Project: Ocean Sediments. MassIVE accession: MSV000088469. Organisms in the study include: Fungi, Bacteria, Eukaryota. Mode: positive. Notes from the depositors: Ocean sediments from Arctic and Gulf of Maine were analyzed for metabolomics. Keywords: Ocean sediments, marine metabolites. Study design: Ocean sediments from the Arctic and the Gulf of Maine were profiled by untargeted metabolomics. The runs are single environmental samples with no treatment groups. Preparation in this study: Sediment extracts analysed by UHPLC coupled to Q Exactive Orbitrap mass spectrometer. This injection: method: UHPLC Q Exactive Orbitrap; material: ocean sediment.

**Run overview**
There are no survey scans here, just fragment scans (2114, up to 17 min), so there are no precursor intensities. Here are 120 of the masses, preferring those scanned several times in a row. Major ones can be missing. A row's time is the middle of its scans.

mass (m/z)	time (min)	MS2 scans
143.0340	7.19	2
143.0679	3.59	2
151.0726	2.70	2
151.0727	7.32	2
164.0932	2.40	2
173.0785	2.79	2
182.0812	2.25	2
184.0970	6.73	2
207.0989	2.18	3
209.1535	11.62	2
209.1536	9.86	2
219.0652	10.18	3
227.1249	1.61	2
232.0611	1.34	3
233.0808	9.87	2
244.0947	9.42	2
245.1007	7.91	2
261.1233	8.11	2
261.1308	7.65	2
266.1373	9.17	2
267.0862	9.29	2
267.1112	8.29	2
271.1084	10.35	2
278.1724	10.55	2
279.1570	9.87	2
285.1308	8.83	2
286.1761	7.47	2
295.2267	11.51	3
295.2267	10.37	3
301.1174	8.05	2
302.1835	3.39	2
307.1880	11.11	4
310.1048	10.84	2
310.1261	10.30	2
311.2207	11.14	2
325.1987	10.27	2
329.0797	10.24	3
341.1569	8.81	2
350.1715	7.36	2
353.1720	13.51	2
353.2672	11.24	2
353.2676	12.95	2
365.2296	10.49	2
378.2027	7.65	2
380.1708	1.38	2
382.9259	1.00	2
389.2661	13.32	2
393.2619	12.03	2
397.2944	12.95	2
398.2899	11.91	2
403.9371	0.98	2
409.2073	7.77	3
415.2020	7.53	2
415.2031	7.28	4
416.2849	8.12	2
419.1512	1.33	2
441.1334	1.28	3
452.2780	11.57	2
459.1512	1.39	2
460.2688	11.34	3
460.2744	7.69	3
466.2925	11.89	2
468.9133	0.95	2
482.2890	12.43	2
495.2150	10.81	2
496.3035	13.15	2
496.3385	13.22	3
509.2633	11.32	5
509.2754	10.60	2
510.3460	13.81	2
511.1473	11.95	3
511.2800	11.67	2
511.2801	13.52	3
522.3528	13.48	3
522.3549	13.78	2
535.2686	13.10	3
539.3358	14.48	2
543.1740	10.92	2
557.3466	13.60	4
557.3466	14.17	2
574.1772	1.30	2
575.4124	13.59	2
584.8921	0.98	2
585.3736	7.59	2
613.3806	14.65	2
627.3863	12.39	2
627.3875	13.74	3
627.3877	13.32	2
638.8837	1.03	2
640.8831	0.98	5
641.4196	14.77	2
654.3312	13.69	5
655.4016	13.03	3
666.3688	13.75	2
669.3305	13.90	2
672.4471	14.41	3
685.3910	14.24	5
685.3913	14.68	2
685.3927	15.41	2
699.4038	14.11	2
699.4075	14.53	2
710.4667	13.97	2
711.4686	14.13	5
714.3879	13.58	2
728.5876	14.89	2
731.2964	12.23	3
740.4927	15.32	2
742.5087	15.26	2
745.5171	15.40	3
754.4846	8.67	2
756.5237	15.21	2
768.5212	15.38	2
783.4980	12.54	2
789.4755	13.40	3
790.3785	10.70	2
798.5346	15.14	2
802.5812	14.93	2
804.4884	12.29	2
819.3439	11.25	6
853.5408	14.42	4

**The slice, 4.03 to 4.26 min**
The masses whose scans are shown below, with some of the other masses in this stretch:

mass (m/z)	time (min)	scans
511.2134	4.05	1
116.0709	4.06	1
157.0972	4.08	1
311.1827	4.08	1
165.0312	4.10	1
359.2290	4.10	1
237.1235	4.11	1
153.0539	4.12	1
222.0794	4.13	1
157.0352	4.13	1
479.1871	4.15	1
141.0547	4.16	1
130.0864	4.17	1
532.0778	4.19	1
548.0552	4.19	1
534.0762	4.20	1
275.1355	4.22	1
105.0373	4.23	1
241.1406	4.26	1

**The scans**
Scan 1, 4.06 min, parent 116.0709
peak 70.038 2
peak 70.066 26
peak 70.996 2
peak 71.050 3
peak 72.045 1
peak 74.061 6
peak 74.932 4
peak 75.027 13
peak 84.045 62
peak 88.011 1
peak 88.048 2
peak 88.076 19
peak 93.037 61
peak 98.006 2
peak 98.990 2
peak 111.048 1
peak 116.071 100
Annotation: Ion C5H10NO2+, likely [M+H]+ of C5H9NO2; structure open.
Peak assignments: 70.066 C4H8N+; 71.050 C4H7O+; 74.061 C3H8NO+; 84.045 C4H6NO+; 88.076 C4H10NO+; 116.071 precursor

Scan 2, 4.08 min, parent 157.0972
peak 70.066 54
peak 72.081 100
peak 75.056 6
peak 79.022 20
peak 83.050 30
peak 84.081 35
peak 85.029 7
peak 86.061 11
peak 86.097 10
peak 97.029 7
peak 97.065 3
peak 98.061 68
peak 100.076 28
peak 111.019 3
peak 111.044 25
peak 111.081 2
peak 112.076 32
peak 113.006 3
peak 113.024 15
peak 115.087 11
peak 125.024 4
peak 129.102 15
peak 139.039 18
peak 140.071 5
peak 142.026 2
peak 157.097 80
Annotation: Ion C7H13N2O2+, likely [M+H]+ of C7H12N2O2; structure open.
Peak assignments: 70.066 C4H8N+; 72.081 C4H10N+; 75.056 C2H7N2O+; 83.050 C5H7O+; 84.081 C5H10N+; 85.029 C4H5O2+; 86.061 C4H8NO+; 86.097 C5H12N+; 97.029 C5H5O2+; 98.061 C5H8NO+; 100.076 C5H10NO+; 111.044 C6H7O2+; 112.076 C6H10NO+; 115.087 C5H11N2O+; 129.102 C6H13N2O+; 140.071 C7H10NO2+; 157.097 precursor

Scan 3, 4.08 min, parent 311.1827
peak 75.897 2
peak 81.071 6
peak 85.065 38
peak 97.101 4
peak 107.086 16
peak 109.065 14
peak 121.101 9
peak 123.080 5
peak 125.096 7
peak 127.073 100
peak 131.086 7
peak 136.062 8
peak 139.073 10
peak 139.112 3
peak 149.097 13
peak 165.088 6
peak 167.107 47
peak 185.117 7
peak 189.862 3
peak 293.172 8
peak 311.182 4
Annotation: Candidate ion formulas, none certain: C13H23N6O3+ 0.84; C15H28NaO5+ 0.11. Under C13H23N6O3+: fragment formulas: 293.172 C13H21N6O2+, 165.088 C6H9N6+, 136.062 C5H6N5+, 125.096 C8H13O+, 123.080 C8H11O+, 121.101 C9H13+, 109.065 C7H9O+, 107.086 C8H11+, 85.065 C5H9O+, 81.071 C6H9+.

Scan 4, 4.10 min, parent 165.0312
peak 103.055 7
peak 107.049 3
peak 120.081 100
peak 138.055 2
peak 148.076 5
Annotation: Unknown.

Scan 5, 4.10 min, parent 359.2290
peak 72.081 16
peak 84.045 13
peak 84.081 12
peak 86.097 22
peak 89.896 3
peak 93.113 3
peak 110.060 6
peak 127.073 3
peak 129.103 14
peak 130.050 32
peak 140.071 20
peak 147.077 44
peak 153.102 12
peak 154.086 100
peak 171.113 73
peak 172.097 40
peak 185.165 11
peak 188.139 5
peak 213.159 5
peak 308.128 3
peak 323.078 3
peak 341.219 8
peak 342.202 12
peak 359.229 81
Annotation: Ion C16H31N4O5+, likely [M+H]+ of C16H30N4O5; structure open.
Peak assignments: 72.081 C4H10N+; 84.045 C4H6NO+; 84.081 C5H10N+; 86.097 C5H12N+; 110.060 C6H8NO+; 129.103 C6H13N2O+; 130.050 C5H8NO3+; 140.071 C7H10NO2+; 147.077 C5H11N2O3+; 153.102 C8H13N2O+; 154.086 C8H12NO2+; 171.113 C8H15N2O2+; 172.097 C8H14NO3+; 185.165 C10H21N2O+; 188.139 C8H18N3O2+; 341.219 C16H29N4O4+; 359.229 precursor

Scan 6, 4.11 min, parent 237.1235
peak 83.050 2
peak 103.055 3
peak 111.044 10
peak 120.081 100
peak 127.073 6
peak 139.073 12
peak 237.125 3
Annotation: Ion C12H17N2O3+, likely [M+H]+ of C12H16N2O3; structure open. Likely class: Carboxylic acids and derivatives.
Peak assignments: 111.044 C6H7O2+; 120.081 C8H10N+; 237.125 precursor

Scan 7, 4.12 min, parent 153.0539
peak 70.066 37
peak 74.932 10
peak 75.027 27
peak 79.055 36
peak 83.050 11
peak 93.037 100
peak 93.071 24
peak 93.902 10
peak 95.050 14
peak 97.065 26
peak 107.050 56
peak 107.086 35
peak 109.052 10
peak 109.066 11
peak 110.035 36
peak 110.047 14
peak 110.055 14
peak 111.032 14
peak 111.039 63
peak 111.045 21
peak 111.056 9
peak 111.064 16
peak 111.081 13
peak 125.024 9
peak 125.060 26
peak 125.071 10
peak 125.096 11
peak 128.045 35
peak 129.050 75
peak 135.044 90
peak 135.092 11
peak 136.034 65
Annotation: Mass differences fit H2O to 135.044, CO to 125.060, CH2O2 to 107.050, C2H2O3 to 79.055. Low-mass fragments fit 125.060 C7H9O2+, 125.024 C6H5O3+, 111.045 C6H7O2+, 110.035 C4H4N3O+, 107.050 C7H7O+, 97.065 C6H9O+, 95.050 C6H7O+, 93.071 C7H9+, 83.050 C5H7O+, 79.055 C6H7+.

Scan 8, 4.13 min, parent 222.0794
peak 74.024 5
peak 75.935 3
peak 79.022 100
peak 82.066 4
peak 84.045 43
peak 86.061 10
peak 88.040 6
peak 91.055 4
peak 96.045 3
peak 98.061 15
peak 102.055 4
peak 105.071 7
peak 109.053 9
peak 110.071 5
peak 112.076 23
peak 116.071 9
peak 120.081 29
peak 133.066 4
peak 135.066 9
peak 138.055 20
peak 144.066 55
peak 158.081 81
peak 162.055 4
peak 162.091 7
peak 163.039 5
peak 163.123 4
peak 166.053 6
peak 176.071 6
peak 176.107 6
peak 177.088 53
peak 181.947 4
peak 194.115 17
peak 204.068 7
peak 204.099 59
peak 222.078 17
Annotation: Ion C8H16NO4S+, likely [M+H]+ of C8H15NO4S; structure open.
Peak assignments: 74.024 C2H4NO2+; 79.022 C2H7OS+; 82.066 C5H8N+; 84.045 C4H6NO+; 86.061 C4H8NO+; 88.040 C3H6NO2+; 98.061 C5H8NO+; 102.055 C4H8NO2+; 105.071 C8H9+; 112.076 C6H10NO+; 116.071 C5H10NO2+; 120.081 C8H10N+; 135.066 C5H11O4+; 138.055 C7H8NO2+; 144.066 C6H10NO3+; 158.081 C7H12NO3+; 166.053 C5H12NO3S+; 222.078 precursor

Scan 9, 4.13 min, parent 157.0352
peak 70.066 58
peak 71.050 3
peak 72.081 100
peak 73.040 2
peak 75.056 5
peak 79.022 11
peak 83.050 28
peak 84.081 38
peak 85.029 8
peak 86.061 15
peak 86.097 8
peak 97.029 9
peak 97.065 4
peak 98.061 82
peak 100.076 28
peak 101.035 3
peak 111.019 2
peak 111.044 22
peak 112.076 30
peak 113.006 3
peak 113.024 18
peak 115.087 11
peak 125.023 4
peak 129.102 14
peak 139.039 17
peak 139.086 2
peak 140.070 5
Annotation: Low-mass fragments fit 86.061 C4H8NO+.

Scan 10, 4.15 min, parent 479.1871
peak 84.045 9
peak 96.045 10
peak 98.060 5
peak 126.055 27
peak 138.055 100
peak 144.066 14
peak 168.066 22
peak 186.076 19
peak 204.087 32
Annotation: [M+H-H2O]+ of C19H32N2O13; probably (NAG)(NAM)-None, CC(=O)NC1C(OC2C(CO)OC(O)C(NC(C)=O)C2OC(C)C(=O)O)OC(CO)C(O)C1O or a near isomer. Likely class: Organooxygen compounds.
Peak assignments: 84.045 C4H6NO+; 96.045 C5H6NO+; 98.060 C5H8NO+; 126.055 C6H8NO2+; 138.055 C7H8NO2+; 144.066 C6H10NO3+; 168.066 C8H10NO3+; 186.076 C8H12NO4+; 204.087 C8H14NO5+
Candidates, with the chance of each: (NAG)(NAM)-None, CC(=O)NC1C(OC2C(CO)OC(O)C(NC(C)=O)C2OC(C)C(=O)O)OC(CO)C(O)C1O as [M+H-H2O]+, p=40%; (NAG)(anNAM)-None, CC(=O)NC1C(OC2C3COC(O3)C(NC(C)=O)C2OC(C)C(=O)O)OC(CO)C(O)C1O as [M+H]+, p=7%; beta-MurNAc-(1->4)-GlcpNAc, CC(=O)NC1C(O)OC(CO)C(OC2OC(CO)C(O)C(OC(C)C(=O)O)C2NC(C)=O)C1O as [M+H-H2O]+, p=7%; CC(=O)NC1C(OC(=O)C(C)OC2C(O)C(CO)OC(O)C2NC(C)=O)OC(CO)C(O)C1O as [M+H-H2O]+, p=3%; something else, p=43%

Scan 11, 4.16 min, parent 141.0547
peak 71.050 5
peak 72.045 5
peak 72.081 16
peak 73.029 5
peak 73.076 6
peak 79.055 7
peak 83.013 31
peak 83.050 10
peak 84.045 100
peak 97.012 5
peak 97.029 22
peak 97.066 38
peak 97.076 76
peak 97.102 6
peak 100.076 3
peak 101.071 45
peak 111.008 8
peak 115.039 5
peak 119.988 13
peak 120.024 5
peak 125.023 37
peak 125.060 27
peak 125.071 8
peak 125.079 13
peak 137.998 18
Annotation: The ion is C7H9O3+. Another ion of the same compound would help confirm this. Much of the strong signal is not assigned to this ion.

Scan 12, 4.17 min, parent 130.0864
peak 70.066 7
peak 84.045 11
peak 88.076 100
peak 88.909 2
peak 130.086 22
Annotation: Ion C6H12NO2+, likely [M+H]+ of C6H11NO2; structure open.
Peak assignments: 70.066 C4H8N+; 84.045 C4H6NO+; 88.076 C4H10NO+; 130.086 precursor

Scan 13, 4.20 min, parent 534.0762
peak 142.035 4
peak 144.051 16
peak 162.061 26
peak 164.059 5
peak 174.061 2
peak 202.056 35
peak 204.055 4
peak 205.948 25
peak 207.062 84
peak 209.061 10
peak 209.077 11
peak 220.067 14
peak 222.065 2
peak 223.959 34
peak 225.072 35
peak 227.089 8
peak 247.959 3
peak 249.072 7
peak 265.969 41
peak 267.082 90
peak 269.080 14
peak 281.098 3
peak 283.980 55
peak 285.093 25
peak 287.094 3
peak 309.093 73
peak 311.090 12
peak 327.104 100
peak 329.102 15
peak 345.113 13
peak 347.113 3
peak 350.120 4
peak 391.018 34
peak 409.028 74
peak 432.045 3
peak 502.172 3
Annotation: No confident match or formula.

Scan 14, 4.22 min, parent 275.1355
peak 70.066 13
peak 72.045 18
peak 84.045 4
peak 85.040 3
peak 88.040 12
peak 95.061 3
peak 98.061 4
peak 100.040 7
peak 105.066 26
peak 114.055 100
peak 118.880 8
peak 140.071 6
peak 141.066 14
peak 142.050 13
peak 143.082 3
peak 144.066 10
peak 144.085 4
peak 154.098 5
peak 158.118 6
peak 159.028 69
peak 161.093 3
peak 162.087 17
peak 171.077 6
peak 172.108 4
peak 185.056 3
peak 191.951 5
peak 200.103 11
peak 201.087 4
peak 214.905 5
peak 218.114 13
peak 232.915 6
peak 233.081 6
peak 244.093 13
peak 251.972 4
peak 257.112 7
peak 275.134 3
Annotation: Ion C10H19N4O5+, likely [M+H]+ of C10H18N4O5; structure open.
Peak assignments: 70.066 C4H8N+; 72.045 C3H6NO+; 88.040 C3H6NO2+; 98.061 C5H8NO+; 100.040 C4H6NO2+; 105.066 C3H9N2O2+; 114.055 C5H8NO2+; 140.071 C7H10NO2+; 141.066 C6H9N2O2+; 142.050 C6H8NO3+; 144.066 C6H10NO3+; 154.098 C7H12N3O+; 158.118 C8H16NO2+; 159.028 C4H5N3O4+•; 171.077 C7H11N2O3+; 172.108 C7H14N3O2+; 200.103 C8H14N3O3+; 218.114 C8H16N3O4+; 244.093 C9H14N3O5+; 275.134 precursor

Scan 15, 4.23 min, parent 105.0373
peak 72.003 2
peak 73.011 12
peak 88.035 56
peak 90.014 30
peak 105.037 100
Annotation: Ion C4H9OS+, likely [M+H]+ of C4H8OS; structure open.
Peak assignments: 73.011 C3H5S+; 105.037 precursor

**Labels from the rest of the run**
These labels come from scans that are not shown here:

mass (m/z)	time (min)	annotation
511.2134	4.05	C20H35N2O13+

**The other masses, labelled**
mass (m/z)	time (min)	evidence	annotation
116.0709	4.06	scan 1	probably C5H9NO2 [M+H]+
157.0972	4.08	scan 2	probably C7H12N2O2 [M+H]+
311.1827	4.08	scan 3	unassigned
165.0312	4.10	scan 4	unassigned
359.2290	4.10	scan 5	probably C16H30N4O5 [M+H]+
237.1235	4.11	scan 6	probably C12H16N2O3 [M+H]+
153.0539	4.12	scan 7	unassigned
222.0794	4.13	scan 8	probably C8H15NO4S [M+H]+
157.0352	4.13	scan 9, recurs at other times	unassigned (perhaps background, or a peak's tail)
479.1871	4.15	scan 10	likely (NAG)(NAM)-None or an isomer, C19H32N2O13 [M+H-H2O]+
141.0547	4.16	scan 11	probably C7H9O3+ (the spectrum may be mixed)
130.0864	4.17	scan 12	probably C6H11NO2 [M+H]+
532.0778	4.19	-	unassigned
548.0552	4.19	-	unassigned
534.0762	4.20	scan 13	unassigned
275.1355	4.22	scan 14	probably C10H18N4O5 [M+H]+
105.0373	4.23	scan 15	probably C4H8OS [M+H]+
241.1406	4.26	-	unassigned